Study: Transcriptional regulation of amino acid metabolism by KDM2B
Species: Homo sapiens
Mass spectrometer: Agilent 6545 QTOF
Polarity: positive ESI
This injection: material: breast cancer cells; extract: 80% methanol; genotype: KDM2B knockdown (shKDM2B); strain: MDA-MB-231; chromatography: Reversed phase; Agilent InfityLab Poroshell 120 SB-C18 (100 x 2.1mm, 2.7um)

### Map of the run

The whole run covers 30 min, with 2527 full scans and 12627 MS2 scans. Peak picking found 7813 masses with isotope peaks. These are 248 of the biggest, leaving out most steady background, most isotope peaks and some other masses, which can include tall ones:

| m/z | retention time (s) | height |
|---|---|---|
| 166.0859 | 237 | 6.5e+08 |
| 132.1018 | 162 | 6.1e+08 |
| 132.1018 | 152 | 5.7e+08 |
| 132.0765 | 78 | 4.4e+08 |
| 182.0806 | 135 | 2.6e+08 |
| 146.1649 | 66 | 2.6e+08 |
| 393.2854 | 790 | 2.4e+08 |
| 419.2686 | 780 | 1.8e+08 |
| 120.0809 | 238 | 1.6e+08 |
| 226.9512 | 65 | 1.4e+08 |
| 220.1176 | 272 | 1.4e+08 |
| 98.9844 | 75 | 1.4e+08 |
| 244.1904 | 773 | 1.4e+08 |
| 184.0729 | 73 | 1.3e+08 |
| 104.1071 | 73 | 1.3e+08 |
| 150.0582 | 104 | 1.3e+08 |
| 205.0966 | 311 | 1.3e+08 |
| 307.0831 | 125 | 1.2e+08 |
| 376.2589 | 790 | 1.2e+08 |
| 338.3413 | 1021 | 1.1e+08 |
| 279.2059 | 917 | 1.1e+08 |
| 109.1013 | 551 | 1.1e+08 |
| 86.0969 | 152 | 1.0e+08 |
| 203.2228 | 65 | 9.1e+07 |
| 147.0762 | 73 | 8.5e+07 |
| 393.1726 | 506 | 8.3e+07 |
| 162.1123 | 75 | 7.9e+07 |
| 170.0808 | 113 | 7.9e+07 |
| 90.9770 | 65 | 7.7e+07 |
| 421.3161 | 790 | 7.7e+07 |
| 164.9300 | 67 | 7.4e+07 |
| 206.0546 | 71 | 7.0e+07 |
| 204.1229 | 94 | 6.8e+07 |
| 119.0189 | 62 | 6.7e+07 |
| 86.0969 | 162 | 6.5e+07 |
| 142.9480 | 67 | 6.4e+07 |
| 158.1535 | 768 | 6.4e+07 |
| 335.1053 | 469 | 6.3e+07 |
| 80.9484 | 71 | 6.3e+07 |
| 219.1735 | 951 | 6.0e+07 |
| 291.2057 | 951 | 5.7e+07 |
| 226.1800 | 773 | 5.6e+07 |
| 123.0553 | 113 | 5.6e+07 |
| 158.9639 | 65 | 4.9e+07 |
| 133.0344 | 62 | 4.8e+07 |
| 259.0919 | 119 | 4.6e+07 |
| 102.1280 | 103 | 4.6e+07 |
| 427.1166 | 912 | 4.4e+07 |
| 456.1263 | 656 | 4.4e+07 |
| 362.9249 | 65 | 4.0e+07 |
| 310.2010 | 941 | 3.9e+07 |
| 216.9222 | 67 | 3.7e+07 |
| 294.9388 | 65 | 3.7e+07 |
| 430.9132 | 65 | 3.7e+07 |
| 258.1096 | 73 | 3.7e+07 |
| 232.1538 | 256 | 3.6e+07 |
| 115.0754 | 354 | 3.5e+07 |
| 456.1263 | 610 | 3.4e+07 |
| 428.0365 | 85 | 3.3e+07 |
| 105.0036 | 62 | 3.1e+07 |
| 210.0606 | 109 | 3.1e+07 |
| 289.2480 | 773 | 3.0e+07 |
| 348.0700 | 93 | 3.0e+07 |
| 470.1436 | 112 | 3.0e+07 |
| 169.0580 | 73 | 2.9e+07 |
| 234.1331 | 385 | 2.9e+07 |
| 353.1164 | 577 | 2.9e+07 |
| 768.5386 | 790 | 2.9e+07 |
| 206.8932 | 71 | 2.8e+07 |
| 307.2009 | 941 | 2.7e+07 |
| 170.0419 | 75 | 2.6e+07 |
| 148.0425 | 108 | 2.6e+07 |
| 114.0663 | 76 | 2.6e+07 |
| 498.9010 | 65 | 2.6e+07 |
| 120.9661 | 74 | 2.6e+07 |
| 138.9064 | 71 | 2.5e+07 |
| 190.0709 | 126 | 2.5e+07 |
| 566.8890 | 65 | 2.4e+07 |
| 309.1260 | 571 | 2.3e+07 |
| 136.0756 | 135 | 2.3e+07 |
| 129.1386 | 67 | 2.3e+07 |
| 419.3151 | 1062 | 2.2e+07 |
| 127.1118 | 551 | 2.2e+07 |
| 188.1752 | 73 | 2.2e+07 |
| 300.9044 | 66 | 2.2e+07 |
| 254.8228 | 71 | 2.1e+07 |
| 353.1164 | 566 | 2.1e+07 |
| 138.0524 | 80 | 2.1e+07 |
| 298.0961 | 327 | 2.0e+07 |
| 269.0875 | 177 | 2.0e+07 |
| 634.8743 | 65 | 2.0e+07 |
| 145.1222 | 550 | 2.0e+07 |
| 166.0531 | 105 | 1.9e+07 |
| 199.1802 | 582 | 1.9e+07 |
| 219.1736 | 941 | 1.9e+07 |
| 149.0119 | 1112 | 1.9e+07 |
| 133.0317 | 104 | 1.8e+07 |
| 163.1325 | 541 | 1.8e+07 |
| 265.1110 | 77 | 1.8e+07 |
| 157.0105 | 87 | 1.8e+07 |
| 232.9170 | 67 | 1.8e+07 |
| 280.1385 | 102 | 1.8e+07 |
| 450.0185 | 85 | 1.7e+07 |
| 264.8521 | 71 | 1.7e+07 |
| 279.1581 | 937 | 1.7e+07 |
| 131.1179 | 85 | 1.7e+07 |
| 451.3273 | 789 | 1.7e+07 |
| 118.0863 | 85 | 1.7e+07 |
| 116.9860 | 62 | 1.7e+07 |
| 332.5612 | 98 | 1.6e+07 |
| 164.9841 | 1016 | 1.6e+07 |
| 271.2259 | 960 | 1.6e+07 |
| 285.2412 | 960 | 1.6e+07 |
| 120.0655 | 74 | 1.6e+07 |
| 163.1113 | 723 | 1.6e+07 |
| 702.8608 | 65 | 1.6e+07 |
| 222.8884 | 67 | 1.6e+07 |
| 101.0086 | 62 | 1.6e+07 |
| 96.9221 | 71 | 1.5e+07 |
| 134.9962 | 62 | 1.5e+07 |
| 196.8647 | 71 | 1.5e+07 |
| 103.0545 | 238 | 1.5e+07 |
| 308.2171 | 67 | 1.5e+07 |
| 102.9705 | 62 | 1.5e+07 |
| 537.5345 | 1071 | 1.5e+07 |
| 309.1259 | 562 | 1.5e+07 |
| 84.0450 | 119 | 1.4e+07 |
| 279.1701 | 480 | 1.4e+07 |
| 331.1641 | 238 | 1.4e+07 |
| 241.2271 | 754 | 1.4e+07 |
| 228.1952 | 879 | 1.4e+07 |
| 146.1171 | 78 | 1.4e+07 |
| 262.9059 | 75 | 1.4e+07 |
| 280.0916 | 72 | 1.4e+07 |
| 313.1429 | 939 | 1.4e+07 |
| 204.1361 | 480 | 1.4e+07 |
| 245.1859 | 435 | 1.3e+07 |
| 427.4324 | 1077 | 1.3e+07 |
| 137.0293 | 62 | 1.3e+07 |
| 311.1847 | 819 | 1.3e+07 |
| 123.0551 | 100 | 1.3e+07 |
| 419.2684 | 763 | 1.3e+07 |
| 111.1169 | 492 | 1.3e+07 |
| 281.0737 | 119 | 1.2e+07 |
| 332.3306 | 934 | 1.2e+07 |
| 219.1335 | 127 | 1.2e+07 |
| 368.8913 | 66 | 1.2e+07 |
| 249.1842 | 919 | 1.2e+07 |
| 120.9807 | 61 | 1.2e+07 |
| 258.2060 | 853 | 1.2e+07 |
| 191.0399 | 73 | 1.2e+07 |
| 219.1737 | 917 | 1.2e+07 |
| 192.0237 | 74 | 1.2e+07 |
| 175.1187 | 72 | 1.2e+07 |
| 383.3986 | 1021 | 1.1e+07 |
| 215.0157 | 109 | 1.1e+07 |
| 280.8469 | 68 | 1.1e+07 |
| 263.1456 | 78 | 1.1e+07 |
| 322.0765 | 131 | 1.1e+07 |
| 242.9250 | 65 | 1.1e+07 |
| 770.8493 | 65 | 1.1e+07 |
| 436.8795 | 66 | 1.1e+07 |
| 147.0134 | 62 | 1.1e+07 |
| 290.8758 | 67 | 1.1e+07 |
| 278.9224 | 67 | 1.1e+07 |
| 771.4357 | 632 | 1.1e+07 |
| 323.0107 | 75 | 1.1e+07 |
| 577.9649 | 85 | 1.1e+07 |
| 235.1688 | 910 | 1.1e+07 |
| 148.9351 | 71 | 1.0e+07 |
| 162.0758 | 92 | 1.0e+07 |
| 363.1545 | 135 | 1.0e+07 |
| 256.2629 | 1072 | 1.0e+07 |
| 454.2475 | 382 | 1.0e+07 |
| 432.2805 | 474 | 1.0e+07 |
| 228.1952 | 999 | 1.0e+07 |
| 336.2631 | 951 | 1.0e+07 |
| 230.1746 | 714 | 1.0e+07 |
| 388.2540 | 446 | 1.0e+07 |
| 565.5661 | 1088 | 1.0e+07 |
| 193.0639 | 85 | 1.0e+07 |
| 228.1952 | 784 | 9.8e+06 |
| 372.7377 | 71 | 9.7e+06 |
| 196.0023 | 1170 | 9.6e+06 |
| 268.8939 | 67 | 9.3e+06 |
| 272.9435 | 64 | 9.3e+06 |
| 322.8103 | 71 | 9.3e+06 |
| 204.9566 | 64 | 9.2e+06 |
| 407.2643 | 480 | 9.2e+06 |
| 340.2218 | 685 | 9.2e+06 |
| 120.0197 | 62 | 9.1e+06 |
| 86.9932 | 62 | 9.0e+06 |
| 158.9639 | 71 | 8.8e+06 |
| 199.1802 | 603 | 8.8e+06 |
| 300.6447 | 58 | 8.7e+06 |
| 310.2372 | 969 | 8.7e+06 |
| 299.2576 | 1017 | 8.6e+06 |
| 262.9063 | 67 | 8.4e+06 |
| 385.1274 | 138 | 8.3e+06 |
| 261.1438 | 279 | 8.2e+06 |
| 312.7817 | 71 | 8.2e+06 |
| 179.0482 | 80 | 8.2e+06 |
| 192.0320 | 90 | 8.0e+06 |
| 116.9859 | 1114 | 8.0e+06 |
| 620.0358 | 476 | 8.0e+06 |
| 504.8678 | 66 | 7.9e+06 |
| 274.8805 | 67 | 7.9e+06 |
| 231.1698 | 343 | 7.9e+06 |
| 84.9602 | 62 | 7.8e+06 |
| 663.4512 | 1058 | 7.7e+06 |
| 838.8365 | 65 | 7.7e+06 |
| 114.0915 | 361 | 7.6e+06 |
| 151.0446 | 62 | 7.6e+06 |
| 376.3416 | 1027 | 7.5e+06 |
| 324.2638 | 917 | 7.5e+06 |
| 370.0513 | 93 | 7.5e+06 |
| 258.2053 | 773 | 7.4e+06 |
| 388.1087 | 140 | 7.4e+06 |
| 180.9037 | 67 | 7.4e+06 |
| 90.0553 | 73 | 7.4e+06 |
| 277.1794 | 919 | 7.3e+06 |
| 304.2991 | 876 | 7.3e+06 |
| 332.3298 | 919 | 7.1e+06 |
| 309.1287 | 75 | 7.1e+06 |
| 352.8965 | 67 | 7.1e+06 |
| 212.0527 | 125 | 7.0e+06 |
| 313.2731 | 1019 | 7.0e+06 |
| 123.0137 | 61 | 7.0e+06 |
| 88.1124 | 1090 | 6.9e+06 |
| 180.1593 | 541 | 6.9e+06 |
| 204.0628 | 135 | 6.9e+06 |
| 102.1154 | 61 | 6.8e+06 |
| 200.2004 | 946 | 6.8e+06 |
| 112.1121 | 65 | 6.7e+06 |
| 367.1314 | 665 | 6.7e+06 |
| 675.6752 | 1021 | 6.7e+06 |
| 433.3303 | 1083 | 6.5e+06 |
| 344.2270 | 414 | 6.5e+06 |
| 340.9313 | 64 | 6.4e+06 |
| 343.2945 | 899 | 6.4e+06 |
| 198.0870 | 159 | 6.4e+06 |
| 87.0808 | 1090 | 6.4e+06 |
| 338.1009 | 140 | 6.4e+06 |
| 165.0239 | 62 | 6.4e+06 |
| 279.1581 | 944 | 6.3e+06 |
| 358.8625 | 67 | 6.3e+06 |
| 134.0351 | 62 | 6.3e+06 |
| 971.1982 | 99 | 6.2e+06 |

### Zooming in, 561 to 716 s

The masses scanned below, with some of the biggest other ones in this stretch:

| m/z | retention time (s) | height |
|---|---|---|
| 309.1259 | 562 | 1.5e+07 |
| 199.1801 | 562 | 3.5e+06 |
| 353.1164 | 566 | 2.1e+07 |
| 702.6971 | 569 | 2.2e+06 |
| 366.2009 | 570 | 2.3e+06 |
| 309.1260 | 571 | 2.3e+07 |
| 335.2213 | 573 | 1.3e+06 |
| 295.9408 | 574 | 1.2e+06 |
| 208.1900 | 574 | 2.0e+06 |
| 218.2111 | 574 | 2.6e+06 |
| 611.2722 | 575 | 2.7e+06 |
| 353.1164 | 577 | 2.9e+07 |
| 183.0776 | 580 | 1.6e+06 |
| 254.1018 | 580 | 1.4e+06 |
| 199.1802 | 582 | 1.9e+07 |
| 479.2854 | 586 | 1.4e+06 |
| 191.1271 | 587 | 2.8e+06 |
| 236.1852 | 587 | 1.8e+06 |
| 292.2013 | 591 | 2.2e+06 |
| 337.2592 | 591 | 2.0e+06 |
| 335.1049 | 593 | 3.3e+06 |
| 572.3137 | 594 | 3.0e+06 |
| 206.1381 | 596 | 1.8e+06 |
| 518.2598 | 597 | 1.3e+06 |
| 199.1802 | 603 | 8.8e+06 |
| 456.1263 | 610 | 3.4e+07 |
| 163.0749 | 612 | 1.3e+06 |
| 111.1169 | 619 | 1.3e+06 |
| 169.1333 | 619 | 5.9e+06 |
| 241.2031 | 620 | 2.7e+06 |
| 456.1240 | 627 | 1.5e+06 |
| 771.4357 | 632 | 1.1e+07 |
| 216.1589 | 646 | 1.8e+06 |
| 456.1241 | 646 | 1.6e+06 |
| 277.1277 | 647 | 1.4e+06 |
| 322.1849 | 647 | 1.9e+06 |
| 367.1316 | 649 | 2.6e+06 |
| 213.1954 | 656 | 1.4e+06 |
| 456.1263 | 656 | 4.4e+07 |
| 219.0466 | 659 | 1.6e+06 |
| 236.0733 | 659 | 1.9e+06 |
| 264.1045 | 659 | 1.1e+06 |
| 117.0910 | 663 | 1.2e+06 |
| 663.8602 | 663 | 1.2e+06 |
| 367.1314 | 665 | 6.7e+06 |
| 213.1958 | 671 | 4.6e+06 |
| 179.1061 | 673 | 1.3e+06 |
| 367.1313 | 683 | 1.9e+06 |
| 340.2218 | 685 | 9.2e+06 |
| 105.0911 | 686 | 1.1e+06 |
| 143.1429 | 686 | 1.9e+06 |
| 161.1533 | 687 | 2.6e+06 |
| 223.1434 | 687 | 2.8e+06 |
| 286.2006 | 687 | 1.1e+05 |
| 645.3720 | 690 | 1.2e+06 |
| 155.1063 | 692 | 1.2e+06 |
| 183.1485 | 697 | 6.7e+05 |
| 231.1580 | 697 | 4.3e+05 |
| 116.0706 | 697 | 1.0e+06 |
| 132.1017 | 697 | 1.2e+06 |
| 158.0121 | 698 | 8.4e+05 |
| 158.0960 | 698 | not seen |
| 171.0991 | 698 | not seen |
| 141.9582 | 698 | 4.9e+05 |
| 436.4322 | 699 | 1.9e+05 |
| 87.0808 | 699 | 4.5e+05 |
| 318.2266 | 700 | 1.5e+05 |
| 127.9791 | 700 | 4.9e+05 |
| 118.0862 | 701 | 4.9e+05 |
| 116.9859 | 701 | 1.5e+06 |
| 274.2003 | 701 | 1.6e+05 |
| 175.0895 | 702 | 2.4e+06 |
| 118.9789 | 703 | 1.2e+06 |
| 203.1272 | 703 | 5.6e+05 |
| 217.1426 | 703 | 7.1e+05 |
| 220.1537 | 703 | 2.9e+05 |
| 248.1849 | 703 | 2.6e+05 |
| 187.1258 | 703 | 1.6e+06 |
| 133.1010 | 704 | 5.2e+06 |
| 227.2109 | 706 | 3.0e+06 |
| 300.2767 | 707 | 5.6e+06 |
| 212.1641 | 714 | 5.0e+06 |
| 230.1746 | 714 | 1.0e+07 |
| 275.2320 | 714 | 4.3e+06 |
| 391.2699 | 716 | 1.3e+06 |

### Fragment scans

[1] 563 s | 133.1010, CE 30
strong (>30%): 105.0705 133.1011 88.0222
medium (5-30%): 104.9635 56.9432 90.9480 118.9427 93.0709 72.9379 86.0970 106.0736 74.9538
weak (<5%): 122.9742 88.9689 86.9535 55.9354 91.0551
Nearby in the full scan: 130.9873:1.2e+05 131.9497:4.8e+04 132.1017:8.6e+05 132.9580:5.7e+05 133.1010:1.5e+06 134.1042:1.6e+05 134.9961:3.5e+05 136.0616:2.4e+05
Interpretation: The ion is C10H13+. Confidence 0.99.
Peak formulas, by exact mass:
- 93.0709 = C7H9+ (C3H4 lost)
- 105.0705 = C8H9+ (C2H4 lost)
- 133.1011 = C10H13+ (precursor)

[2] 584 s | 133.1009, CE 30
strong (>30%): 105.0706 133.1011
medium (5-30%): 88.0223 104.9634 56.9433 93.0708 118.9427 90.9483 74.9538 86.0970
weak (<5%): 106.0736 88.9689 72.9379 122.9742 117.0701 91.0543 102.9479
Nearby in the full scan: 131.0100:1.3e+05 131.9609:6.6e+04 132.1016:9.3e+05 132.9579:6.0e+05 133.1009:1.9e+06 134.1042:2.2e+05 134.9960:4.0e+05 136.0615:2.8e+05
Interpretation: The ion is C10H13+. Confidence 0.99.
Peak formulas, by exact mass:
- 93.0708 = C7H9+ (C3H4 lost)
- 105.0706 = C8H9+ (C2H4 lost)
- 133.1011 = C10H13+ (precursor)

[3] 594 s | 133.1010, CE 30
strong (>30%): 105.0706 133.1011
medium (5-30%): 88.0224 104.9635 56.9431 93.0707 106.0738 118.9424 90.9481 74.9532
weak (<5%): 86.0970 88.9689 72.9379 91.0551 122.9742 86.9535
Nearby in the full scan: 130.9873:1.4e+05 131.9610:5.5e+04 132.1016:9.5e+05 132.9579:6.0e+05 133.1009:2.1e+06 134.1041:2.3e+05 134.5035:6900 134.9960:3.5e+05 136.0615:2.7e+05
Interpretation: The ion is C10H13+. Confidence 0.99.
Peak formulas, by exact mass:
- 93.0707 = C7H9+ (C3H4 lost)
- 105.0706 = C8H9+ (C2H4 lost)
- 133.1011 = C10H13+ (precursor)

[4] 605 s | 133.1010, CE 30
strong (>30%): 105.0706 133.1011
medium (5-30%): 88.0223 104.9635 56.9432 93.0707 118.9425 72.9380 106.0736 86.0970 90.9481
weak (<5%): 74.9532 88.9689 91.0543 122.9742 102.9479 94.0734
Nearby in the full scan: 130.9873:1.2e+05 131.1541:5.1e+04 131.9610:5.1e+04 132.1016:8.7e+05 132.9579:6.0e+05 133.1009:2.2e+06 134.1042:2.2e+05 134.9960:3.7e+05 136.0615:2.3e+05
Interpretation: The ion is C10H13+. Confidence 0.99.
Peak formulas, by exact mass:
- 93.0707 = C7H9+ (C3H4 lost)
- 105.0706 = C8H9+ (C2H4 lost)
- 133.1011 = C10H13+ (precursor)

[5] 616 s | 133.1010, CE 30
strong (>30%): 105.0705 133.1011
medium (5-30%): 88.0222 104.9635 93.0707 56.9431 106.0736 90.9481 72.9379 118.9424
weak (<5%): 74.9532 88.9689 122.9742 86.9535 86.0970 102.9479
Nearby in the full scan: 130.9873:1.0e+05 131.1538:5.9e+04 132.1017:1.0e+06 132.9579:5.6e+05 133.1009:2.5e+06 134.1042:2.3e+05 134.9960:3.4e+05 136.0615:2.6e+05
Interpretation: The ion is C10H13+. Confidence 0.99.
Peak formulas, by exact mass:
- 93.0707 = C7H9+ (C3H4 lost)
- 105.0705 = C8H9+ (C2H4 lost)
- 133.1011 = C10H13+ (precursor)

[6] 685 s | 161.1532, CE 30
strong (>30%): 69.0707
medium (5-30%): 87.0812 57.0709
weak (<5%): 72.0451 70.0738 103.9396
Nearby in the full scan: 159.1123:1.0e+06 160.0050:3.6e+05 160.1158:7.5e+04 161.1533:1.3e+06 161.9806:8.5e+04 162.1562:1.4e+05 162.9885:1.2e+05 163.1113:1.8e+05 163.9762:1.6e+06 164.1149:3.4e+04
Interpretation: Ion C9H21O2+, likely [M+H]+ of C9H20O2; structure open. Confidence 0.98.
Peak formulas, by exact mass:
- 57.0709 = C4H9+
- 69.0707 = C5H9+
- 87.0812 = C5H11O+ (C4H10O lost)

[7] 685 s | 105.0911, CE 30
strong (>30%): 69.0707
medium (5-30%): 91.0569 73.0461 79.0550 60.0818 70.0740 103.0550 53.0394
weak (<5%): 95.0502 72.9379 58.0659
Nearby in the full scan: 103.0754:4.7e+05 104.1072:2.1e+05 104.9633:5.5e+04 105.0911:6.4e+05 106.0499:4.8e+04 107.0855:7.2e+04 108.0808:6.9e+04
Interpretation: Ion C5H13O2+, likely [M+H]+ of C5H12O2; structure open. Confidence 0.94.
Structure candidates for C5H12O2 [M+H]+, most likely first:
- neopentyl glycol, CC(C)(CO)CO: 0.35
- 1,5-Pentanediol, OCCCCCO: 0.06
- CC(O)CC(C)O: 0.03
- 3-methylbutane-1,2-diol, CC(C)C(O)CO: 0.03
- pentane-1,2-diol, CCCC(O)CO: 0.03
- other: 0.50
Peak formulas, by exact mass:
- 53.0394 = C4H5+
- 69.0707 = C5H9+ (2 H2O lost)

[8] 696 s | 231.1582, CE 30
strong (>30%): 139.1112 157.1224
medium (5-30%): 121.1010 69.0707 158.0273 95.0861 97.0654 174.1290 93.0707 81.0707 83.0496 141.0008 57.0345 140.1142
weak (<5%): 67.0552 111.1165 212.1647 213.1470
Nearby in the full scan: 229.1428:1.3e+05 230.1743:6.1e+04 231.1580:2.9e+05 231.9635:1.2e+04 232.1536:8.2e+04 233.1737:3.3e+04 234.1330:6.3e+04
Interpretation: Ion C12H23O4+, likely [M+H]+ of C12H22O4; structure open. Confidence 0.75.
Peak formulas, by exact mass:
- 57.0345 = C3H5O+
- 67.0552 = C5H7+
- 69.0707 = C5H9+
- 81.0707 = C6H9+
- 83.0496 = C5H7O+
- 93.0707 = C7H9+
- 95.0861 = C7H11+
- 97.0654 = C6H9O+
- 111.1165 = C8H15+
- 121.1010 = C9H13+
- 139.1112 = C9H15O+ (C3H8O3 lost)
- 157.1224 = C9H17O2+ (C3H6O2 lost)

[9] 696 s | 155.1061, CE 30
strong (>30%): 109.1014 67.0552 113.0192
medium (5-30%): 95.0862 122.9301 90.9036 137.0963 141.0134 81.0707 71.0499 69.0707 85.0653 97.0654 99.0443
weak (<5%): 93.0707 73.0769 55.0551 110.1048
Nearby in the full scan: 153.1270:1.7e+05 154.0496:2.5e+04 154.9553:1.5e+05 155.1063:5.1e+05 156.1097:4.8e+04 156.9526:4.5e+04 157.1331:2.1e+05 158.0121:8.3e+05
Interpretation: Ion C9H15O2+, likely [M+H]+ of C9H14O2; structure open. Confidence 0.86.
Peak formulas, by exact mass:
- 55.0551 = C4H7+
- 67.0552 = C5H7+ (C4H8O2 lost)
- 69.0707 = C5H9+ (C4H6O2 lost)
- 71.0499 = C4H7O+ (C5H8O lost)
- 81.0707 = C6H9+ (C3H6O2 lost)
- 85.0653 = C5H9O+ (C4H6O lost)
- 93.0707 = C7H9+ (C2H6O2 lost)
- 95.0862 = C7H11+ (C2H4O2 lost)
- 97.0654 = C6H9O+ (C3H6O lost)
- 99.0443 = C5H7O2+ (C4H8 lost)
- 109.1014 = C8H13+ (CH2O2 lost)
- 137.0963 = C9H13O+ (H2O lost)

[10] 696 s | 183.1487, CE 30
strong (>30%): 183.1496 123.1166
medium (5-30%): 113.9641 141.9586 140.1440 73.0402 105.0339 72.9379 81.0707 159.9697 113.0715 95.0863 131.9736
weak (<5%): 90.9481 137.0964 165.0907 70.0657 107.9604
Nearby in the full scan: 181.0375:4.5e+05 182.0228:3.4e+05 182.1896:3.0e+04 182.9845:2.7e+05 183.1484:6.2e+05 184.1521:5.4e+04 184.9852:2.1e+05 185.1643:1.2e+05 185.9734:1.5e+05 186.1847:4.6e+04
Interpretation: Best ion formula, uncertain: C10H19N2O+. Confidence 0.66.
Peak formulas, by exact mass:
- 70.0657 = C4H8N+
- 73.0402 = C2H5N2O+
- 81.0707 = C6H9+
- 95.0863 = C7H11+ (C3H8N2O lost)
- 113.0715 = C5H9N2O+ (C5H10 lost)
- 123.1166 = C9H15+ (CH4N2O lost)
- 137.0964 = C9H13O+ (CH6N2 lost)
- 140.1440 = C9H18N+ (HNCO lost)
- 183.1496 = C10H19N2O+ (precursor)

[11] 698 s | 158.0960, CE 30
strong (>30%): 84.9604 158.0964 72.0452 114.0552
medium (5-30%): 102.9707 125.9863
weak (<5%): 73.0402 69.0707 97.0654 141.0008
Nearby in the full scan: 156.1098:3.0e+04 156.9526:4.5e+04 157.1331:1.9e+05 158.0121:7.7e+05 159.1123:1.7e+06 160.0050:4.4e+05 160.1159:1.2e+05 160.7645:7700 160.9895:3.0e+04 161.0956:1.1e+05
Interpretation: No confident formula. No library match.

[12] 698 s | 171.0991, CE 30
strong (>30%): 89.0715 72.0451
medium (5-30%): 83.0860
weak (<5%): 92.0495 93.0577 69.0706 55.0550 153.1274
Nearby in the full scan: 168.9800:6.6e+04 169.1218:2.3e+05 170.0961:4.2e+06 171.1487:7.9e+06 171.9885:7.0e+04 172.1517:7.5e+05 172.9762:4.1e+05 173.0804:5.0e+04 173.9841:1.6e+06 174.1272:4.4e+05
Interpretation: The ion is C12H12N+. The selected precursor is its M+1 isotope peak.

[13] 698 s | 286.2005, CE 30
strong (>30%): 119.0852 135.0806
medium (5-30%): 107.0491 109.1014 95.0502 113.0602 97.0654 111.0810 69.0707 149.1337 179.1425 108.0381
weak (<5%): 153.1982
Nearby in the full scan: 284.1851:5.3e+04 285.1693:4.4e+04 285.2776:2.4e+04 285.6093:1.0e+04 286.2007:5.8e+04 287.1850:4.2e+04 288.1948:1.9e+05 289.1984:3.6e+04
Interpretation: The ion is C15H28NO4+. Confidence 1.00.
Peak formulas, by exact mass:
- 69.0707 = C5H9+
- 95.0502 = C6H7O+
- 97.0654 = C6H9O+
- 107.0491 = C7H7O+
- 109.1014 = C8H13+
- 111.0810 = C7H11O+
- 113.0602 = C6H9O2+
- 119.0852 = C9H11+
- 135.0806 = C9H11O+
- 149.1337 = C11H17+

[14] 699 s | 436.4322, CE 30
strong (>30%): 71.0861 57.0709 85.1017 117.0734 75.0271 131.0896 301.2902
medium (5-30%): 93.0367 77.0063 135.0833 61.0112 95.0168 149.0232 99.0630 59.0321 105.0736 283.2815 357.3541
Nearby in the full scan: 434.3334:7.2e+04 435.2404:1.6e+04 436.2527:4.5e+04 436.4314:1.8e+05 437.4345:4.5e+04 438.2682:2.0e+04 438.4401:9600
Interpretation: By mass alone: 85.1017 C6H13+, 71.0861 C5H11+. No confident formula. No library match.

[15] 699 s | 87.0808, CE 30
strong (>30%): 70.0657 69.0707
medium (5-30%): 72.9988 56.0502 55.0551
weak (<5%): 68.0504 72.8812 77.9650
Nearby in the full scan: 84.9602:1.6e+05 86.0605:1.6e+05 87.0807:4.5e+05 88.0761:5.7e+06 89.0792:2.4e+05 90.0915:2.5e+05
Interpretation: Mass differences fit H2O to 69.0707. By mass alone: 69.0707 C5H9+, 56.0502 C3H6N+. No confident formula. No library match.

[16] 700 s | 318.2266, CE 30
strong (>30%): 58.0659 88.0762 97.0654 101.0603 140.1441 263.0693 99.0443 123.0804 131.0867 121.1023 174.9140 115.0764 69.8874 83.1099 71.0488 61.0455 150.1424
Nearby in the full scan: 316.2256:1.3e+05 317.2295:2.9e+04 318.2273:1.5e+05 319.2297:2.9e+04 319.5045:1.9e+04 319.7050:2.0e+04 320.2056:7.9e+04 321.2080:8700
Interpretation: Best ion formula, uncertain: C16H32NO5+. This scan alone may not settle the call. Confidence 0.76.
Peak formulas, by exact mass:
- 58.0659 = C3H8N+
- 71.0488 = C4H7O+
- 88.0762 = C4H10NO+
- 97.0654 = C6H9O+
- 99.0443 = C5H7O2+
- 101.0603 = C5H9O2+
- 115.0764 = C6H11O2+
- 121.1023 = C9H13+
- 123.0804 = C8H11O+
- 131.0867 = C10H11+
- 140.1441 = C9H18N+

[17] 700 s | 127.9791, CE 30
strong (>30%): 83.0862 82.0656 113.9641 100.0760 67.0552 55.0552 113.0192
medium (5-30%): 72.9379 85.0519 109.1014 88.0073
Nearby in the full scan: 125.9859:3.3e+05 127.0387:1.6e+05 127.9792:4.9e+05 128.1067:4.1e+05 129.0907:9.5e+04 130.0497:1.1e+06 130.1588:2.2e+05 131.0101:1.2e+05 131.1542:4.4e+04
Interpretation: Probably not a sample metabolite as such: iron adduct ion, FeC3H6NO+. This scan alone may not settle the call. Confidence 0.92.

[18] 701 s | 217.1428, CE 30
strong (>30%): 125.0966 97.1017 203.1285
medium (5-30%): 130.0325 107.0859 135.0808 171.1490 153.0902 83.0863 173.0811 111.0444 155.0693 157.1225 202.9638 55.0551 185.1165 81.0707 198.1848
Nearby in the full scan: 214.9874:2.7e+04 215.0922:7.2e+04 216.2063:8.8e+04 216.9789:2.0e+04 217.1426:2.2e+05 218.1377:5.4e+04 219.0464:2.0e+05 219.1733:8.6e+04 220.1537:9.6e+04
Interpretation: Ion C11H21O4+, likely [M+H]+ of C11H20O4; structure open. Confidence 0.99.
Structure candidates for C11H20O4 [M+H]+, most likely first:
- Dimethyl azelate, COC(=O)CCCCCCCC(=O)OC: 0.26
- azelaic acid monoethyl ester, CCOC(=O)CCCCCCCC(=O)O: 0.04
- 10-Methoxy-10-oxodecanoic acid, COC(=O)CCCCCCCCC(=O)O: 0.03
- other: 0.67
Peak formulas, by exact mass:
- 55.0551 = C4H7+
- 81.0707 = C6H9+
- 83.0863 = C6H11+
- 97.1017 = C7H13+
- 107.0859 = C8H11+
- 111.0444 = C6H7O2+
- 125.0966 = C8H13O+ (C3H8O3 lost)
- 135.0808 = C9H11O+
- 157.1225 = C9H17O2+ (C2H4O2 lost)
- 173.0811 = C8H13O4+ (C3H8 lost)
- 203.1285 = C10H19O4+ (CH2 lost)

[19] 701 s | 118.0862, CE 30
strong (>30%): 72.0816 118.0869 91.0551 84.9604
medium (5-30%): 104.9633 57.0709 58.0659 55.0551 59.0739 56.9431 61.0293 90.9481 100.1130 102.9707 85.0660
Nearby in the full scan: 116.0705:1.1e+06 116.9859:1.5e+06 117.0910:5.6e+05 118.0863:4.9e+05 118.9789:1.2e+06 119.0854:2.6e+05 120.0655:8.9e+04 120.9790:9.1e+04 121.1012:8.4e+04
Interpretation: The ion is C5H12NO2+. Confidence 1.00. Likely class: Carboxylic acids and derivatives.
Peak formulas, by exact mass:
- 55.0551 = C4H7+ (CH5NO2 lost)
- 57.0709 = C4H9+ (CH3NO2 lost)
- 58.0659 = C3H8N+ (C2H4O2 lost)
- 61.0293 = C2H5O2+ (C3H7N lost)
- 72.0816 = C4H10N+ (CH2O2 lost)
- 118.0869 = C5H12NO2+ (precursor)

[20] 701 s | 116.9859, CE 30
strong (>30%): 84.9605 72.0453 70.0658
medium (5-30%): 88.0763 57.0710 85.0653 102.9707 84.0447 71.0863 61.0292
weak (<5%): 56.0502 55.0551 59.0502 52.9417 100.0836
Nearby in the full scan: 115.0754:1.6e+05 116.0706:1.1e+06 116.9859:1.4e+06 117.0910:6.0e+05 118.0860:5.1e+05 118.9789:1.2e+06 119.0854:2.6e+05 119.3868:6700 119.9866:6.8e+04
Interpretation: Mass differences fit CH4O to 84.9605. No confident formula. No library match.

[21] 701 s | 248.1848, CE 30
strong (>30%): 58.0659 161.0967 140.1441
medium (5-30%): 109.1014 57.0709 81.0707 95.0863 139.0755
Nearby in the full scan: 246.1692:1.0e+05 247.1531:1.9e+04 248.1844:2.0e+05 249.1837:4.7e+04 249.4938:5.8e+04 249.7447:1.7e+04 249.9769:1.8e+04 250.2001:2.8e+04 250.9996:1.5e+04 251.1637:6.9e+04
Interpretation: Best ion formula, uncertain: C12H26NO4+. Confidence 0.54.
Peak formulas, by exact mass:
- 57.0709 = C4H9+
- 58.0659 = C3H8N+
- 81.0707 = C6H9+
- 95.0863 = C7H11+
- 109.1014 = C8H13+
- 140.1441 = C9H18N+

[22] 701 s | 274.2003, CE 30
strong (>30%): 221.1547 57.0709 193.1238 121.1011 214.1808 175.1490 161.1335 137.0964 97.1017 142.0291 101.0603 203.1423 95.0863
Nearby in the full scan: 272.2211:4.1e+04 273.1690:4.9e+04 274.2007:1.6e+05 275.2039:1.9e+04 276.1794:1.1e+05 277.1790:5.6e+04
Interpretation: The ion is C14H28NO4+. Confidence 0.93.
Peak formulas, by exact mass:
- 57.0709 = C4H9+
- 95.0863 = C7H11+
- 97.1017 = C7H13+
- 101.0603 = C5H9O2+
- 121.1011 = C9H13+
- 137.0964 = C9H13O+
- 161.1335 = C12H17+
- 175.1490 = C13H19+
- 193.1238 = C12H17O2+
- 214.1808 = C12H24NO2+ (C2H4O2 lost)
- 221.1547 = C14H21O2+ (2 H2O + NH3 lost)

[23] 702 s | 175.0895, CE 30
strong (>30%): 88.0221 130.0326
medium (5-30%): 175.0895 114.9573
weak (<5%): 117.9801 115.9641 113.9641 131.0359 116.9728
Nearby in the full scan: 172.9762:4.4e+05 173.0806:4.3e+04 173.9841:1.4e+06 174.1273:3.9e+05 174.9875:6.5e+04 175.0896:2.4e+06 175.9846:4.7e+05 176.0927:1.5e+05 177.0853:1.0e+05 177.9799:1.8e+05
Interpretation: Ion C7H15N2OS+, likely [M+H]+ of C7H14N2OS; structure open. Confidence 0.89.
Structure candidates for C7H14N2OS [M+H]+, most likely first:
- N,N-dimethylmorpholine-4-carbothioamide, CN(C)C(=S)N1CCOCC1: 0.37
- other: 0.63
Peak formulas, by exact mass:
- 88.0221 = C3H6NS+ (C4H9NO lost)
- 130.0326 = C5H8NOS+ (C2H7N lost)
- 175.0895 = C7H15N2OS+ (precursor)

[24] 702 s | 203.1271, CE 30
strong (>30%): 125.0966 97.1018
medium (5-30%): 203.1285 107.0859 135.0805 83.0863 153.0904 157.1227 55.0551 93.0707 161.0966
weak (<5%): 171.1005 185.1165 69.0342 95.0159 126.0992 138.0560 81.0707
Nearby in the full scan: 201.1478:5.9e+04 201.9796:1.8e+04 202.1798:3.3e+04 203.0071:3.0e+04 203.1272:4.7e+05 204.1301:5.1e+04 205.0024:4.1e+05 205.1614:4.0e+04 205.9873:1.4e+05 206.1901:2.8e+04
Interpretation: The ion is C10H19O4+. May be an in-source fragment. Confidence 1.00.
Peak formulas, by exact mass:
- 55.0551 = C4H7+
- 69.0342 = C4H5O+
- 81.0707 = C6H9+
- 83.0863 = C6H11+
- 93.0707 = C7H9+
- 97.1018 = C7H13+
- 107.0859 = C8H11+
- 125.0966 = C8H13O+ (C2H6O3 lost)
- 135.0805 = C9H11O+
- 157.1227 = C9H17O2+ (CH2O2 lost)
- 203.1285 = C10H19O4+ (precursor)

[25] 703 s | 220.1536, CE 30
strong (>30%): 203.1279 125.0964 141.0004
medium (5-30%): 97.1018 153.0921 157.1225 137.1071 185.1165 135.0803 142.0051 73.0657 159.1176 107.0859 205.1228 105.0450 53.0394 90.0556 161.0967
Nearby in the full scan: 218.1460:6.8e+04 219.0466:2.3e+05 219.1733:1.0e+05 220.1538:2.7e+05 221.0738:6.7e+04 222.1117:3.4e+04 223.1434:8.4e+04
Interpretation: Ion C10H22NO4+, likely [M+NH4]+ of C10H18O4; structure open. Confidence 0.97.
Structure candidates for C10H18O4 [M+NH4]+, most likely first:
- COC(=O)CCCCCCCC(=O)O: 0.11
- Sebacic acid, O=C(O)CCCCCCCCC(=O)O: 0.06
- other: 0.83
Peak formulas, by exact mass:
- 53.0394 = C4H5+
- 73.0657 = C4H9O+
- 97.1018 = C7H13+
- 107.0859 = C8H11+
- 125.0964 = C8H13O+
- 135.0803 = C9H11O+
- 153.0921 = C9H13O2+
- 157.1225 = C9H17O2+ (CH5NO2 lost)
- 203.1279 = C10H19O4+ (NH3 lost)

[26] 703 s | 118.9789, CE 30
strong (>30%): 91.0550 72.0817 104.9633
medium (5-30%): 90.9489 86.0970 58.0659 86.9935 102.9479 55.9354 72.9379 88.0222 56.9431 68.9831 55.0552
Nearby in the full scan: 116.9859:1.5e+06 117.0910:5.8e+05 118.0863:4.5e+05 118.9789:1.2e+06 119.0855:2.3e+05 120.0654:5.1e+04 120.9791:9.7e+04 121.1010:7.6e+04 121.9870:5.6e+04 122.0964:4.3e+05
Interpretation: Reads as inorganic or metal-containing ion. This scan alone may not settle the call. Confidence 0.78.

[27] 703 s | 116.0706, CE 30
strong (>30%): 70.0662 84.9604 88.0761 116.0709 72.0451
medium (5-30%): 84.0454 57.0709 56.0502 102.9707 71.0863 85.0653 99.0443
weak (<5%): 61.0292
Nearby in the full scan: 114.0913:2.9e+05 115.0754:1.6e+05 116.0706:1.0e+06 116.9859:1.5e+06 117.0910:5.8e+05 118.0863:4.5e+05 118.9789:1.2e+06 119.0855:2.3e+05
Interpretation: Ion C5H10NO2+, likely [M+H]+ of C5H9NO2; structure open. This scan alone may not settle the call. Confidence 0.84.
Peak formulas, by exact mass:
- 56.0502 = C3H6N+ (C2H4O2 lost)
- 57.0709 = C4H9+ (CHNO2 lost)
- 70.0662 = C4H8N+ (CH2O2 lost)
- 72.0451 = C3H6NO+ (C2H4O lost)
- 84.0454 = C4H6NO+ (CH4O lost)
- 88.0761 = C4H10NO+ (CO lost)
- 99.0443 = C5H7O2+ (NH3 lost)
- 116.0709 = C5H10NO2+ (precursor)

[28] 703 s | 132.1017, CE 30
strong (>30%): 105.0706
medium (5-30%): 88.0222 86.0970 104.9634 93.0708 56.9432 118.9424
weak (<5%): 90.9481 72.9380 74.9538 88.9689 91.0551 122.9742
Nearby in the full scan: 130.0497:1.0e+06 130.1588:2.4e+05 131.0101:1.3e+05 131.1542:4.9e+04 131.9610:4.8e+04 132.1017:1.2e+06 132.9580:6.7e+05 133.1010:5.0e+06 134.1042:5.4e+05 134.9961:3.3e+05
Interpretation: The ion is C6H14NO2+. Much of the strong signal is not assigned to this ion.

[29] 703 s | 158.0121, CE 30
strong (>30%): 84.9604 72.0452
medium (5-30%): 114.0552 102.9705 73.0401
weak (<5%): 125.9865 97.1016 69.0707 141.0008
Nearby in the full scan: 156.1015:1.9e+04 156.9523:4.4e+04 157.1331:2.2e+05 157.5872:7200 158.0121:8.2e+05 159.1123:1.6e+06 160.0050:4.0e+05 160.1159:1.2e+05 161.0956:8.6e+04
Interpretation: No confident formula. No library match.

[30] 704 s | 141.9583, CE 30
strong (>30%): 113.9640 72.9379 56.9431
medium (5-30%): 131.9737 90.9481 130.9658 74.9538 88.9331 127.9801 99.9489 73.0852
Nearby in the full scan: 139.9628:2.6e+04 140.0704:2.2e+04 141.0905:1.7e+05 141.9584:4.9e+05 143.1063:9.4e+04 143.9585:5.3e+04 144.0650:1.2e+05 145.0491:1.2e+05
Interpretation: Reads as inorganic or metal-containing ion. Confidence 0.80.

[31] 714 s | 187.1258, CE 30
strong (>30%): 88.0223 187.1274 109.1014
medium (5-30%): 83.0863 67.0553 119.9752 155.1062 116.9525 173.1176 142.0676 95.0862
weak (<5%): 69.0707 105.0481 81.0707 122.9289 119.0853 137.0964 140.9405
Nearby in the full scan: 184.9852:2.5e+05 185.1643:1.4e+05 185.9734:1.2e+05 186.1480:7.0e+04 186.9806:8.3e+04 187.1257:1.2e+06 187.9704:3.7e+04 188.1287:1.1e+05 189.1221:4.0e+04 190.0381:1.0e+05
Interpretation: [M+H]+ of C9H18N2S; best candidate, uncertain: 3-cyclohexyl-1,1-dimethylthiourea, CN(C)C(=S)NC1CCCCC1. Confidence 0.59.
Structure candidates for C9H18N2S [M+H]+, most likely first:
- 3-cyclohexyl-1,1-dimethylthiourea, CN(C)C(=S)NC1CCCCC1: 0.59
- other: 0.41
Peak formulas, by exact mass:
- 67.0553 = C5H7+
- 69.0707 = C5H9+
- 81.0707 = C6H9+
- 83.0863 = C6H11+
- 88.0223 = C3H6NS+ (C6H13N lost)
- 95.0862 = C7H11+ (C2H8N2S lost)
- 105.0481 = C3H9N2S+ (C6H10 lost)
- 109.1014 = C8H13+ (CH6N2S lost)
- 187.1274 = C9H19N2S+ (precursor)

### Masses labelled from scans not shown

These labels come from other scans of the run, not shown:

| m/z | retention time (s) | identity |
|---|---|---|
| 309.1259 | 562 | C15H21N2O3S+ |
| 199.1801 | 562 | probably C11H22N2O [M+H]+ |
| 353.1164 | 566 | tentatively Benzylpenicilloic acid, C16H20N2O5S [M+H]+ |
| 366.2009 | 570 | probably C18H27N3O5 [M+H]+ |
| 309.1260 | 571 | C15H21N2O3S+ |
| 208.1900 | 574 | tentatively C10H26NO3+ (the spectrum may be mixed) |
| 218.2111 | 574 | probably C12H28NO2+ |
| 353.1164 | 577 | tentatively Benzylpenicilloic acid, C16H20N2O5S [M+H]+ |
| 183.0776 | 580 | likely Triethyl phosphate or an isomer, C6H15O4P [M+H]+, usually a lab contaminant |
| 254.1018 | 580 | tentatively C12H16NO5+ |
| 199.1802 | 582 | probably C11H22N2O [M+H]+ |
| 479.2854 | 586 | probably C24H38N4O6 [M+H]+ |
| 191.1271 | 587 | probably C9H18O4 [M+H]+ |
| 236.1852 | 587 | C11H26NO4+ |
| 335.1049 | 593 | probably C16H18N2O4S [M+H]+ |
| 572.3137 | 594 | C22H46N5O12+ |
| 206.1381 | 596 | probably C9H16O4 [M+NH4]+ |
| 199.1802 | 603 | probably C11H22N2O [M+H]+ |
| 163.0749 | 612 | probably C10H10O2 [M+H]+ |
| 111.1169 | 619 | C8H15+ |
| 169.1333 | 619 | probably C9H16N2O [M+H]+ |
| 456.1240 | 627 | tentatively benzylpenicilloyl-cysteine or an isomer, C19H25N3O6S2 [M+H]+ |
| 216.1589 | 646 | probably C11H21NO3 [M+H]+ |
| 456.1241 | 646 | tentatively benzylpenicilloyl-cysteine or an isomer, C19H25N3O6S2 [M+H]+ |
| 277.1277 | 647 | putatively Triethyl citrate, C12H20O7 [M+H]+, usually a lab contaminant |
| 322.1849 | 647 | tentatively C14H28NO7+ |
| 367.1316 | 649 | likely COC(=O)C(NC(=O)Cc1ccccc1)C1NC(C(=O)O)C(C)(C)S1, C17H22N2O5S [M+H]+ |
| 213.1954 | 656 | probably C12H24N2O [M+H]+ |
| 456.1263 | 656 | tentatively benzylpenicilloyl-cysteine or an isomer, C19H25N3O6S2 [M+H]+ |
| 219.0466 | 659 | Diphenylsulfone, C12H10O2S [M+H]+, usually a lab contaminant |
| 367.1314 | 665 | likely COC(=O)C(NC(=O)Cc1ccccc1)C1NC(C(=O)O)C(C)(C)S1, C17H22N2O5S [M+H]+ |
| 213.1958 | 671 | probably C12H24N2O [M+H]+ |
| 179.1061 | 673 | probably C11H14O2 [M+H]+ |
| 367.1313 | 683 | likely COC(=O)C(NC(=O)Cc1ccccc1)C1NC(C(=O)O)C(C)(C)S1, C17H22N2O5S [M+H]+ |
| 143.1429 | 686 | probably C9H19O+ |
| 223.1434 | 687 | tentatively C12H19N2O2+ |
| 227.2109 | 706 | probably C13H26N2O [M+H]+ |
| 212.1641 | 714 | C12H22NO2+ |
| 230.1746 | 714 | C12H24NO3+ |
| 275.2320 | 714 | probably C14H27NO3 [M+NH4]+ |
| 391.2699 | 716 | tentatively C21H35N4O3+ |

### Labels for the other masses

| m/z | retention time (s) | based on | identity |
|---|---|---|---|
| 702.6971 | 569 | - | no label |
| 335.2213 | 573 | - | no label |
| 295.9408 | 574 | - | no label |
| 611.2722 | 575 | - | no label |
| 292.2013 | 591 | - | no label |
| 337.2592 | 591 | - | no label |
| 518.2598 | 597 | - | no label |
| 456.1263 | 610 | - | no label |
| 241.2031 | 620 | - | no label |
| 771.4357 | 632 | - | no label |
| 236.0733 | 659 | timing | probably [M+NH4]+ of the molecule that gives 219.0466 (Diphenylsulfone), usually a lab contaminant |
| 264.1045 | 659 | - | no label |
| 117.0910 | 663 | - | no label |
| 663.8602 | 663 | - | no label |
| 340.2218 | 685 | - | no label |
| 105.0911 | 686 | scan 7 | probably C5H12O2 [M+H]+ |
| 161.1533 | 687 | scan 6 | probably C9H20O2 [M+H]+ |
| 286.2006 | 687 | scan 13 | C15H28NO4+ |
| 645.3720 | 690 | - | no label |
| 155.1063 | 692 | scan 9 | probably C9H14O2 [M+H]+ |
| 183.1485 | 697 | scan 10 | tentatively C10H19N2O+ |
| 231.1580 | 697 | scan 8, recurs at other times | probably C12H22O4 [M+H]+ (perhaps background, or a peak's tail) |
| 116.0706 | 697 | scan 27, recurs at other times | probably C5H9NO2 [M+H]+ (perhaps background, or a peak's tail) |
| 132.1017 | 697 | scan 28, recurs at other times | probably C6H14NO2+ (the spectrum may be mixed) (perhaps background, or a peak's tail) |
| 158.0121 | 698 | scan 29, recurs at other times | no label (perhaps background, or a peak's tail) |
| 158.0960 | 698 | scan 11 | no label |
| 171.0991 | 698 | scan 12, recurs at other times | perhaps an isotope peak of C12H12N+ (not in the survey scan, so doubtful) (perhaps background, or a peak's tail) |
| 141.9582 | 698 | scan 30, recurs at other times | probably an inorganic or metal-containing ion (perhaps background, or a peak's tail) |
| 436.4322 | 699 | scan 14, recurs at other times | no label (perhaps background, or a peak's tail) |
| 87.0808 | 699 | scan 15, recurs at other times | no label (perhaps background, or a peak's tail) |
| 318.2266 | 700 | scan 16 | tentatively C16H32NO5+ |
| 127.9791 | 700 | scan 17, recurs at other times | probably an iron adduct ion (perhaps background, or a peak's tail) |
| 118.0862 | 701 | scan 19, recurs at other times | C5H12NO2+ (perhaps background, or a peak's tail) |
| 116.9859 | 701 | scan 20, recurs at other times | no label (perhaps background, or a peak's tail) |
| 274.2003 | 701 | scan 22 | C14H28NO4+ |
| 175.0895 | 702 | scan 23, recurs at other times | probably C7H14N2OS [M+H]+ (perhaps background, or a peak's tail) |
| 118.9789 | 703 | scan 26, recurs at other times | probably an inorganic or metal-containing ion (perhaps background, or a peak's tail) |
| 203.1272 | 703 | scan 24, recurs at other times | C10H19O4+ (perhaps background, or a peak's tail) |
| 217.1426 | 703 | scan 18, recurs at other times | probably C11H20O4 [M+H]+ (perhaps background, or a peak's tail) |
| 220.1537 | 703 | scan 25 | probably C10H18O4 [M+NH4]+ |
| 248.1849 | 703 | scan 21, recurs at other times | tentatively C12H26NO4+ (perhaps background, or a peak's tail) |
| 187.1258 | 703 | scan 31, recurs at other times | tentatively 3-cyclohexyl-1,1-dimethylthiourea, C9H18N2S [M+H]+ (perhaps background, or a peak's tail) |
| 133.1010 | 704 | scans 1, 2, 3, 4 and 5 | C10H13+ |
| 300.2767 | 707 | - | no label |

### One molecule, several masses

- At 659 s, 2 masses probably come from one molecule, Diphenylsulfone (C12H10O2S), usually a lab contaminant: 219.0466 [M+H]+ and 236.0733 [M+NH4]+.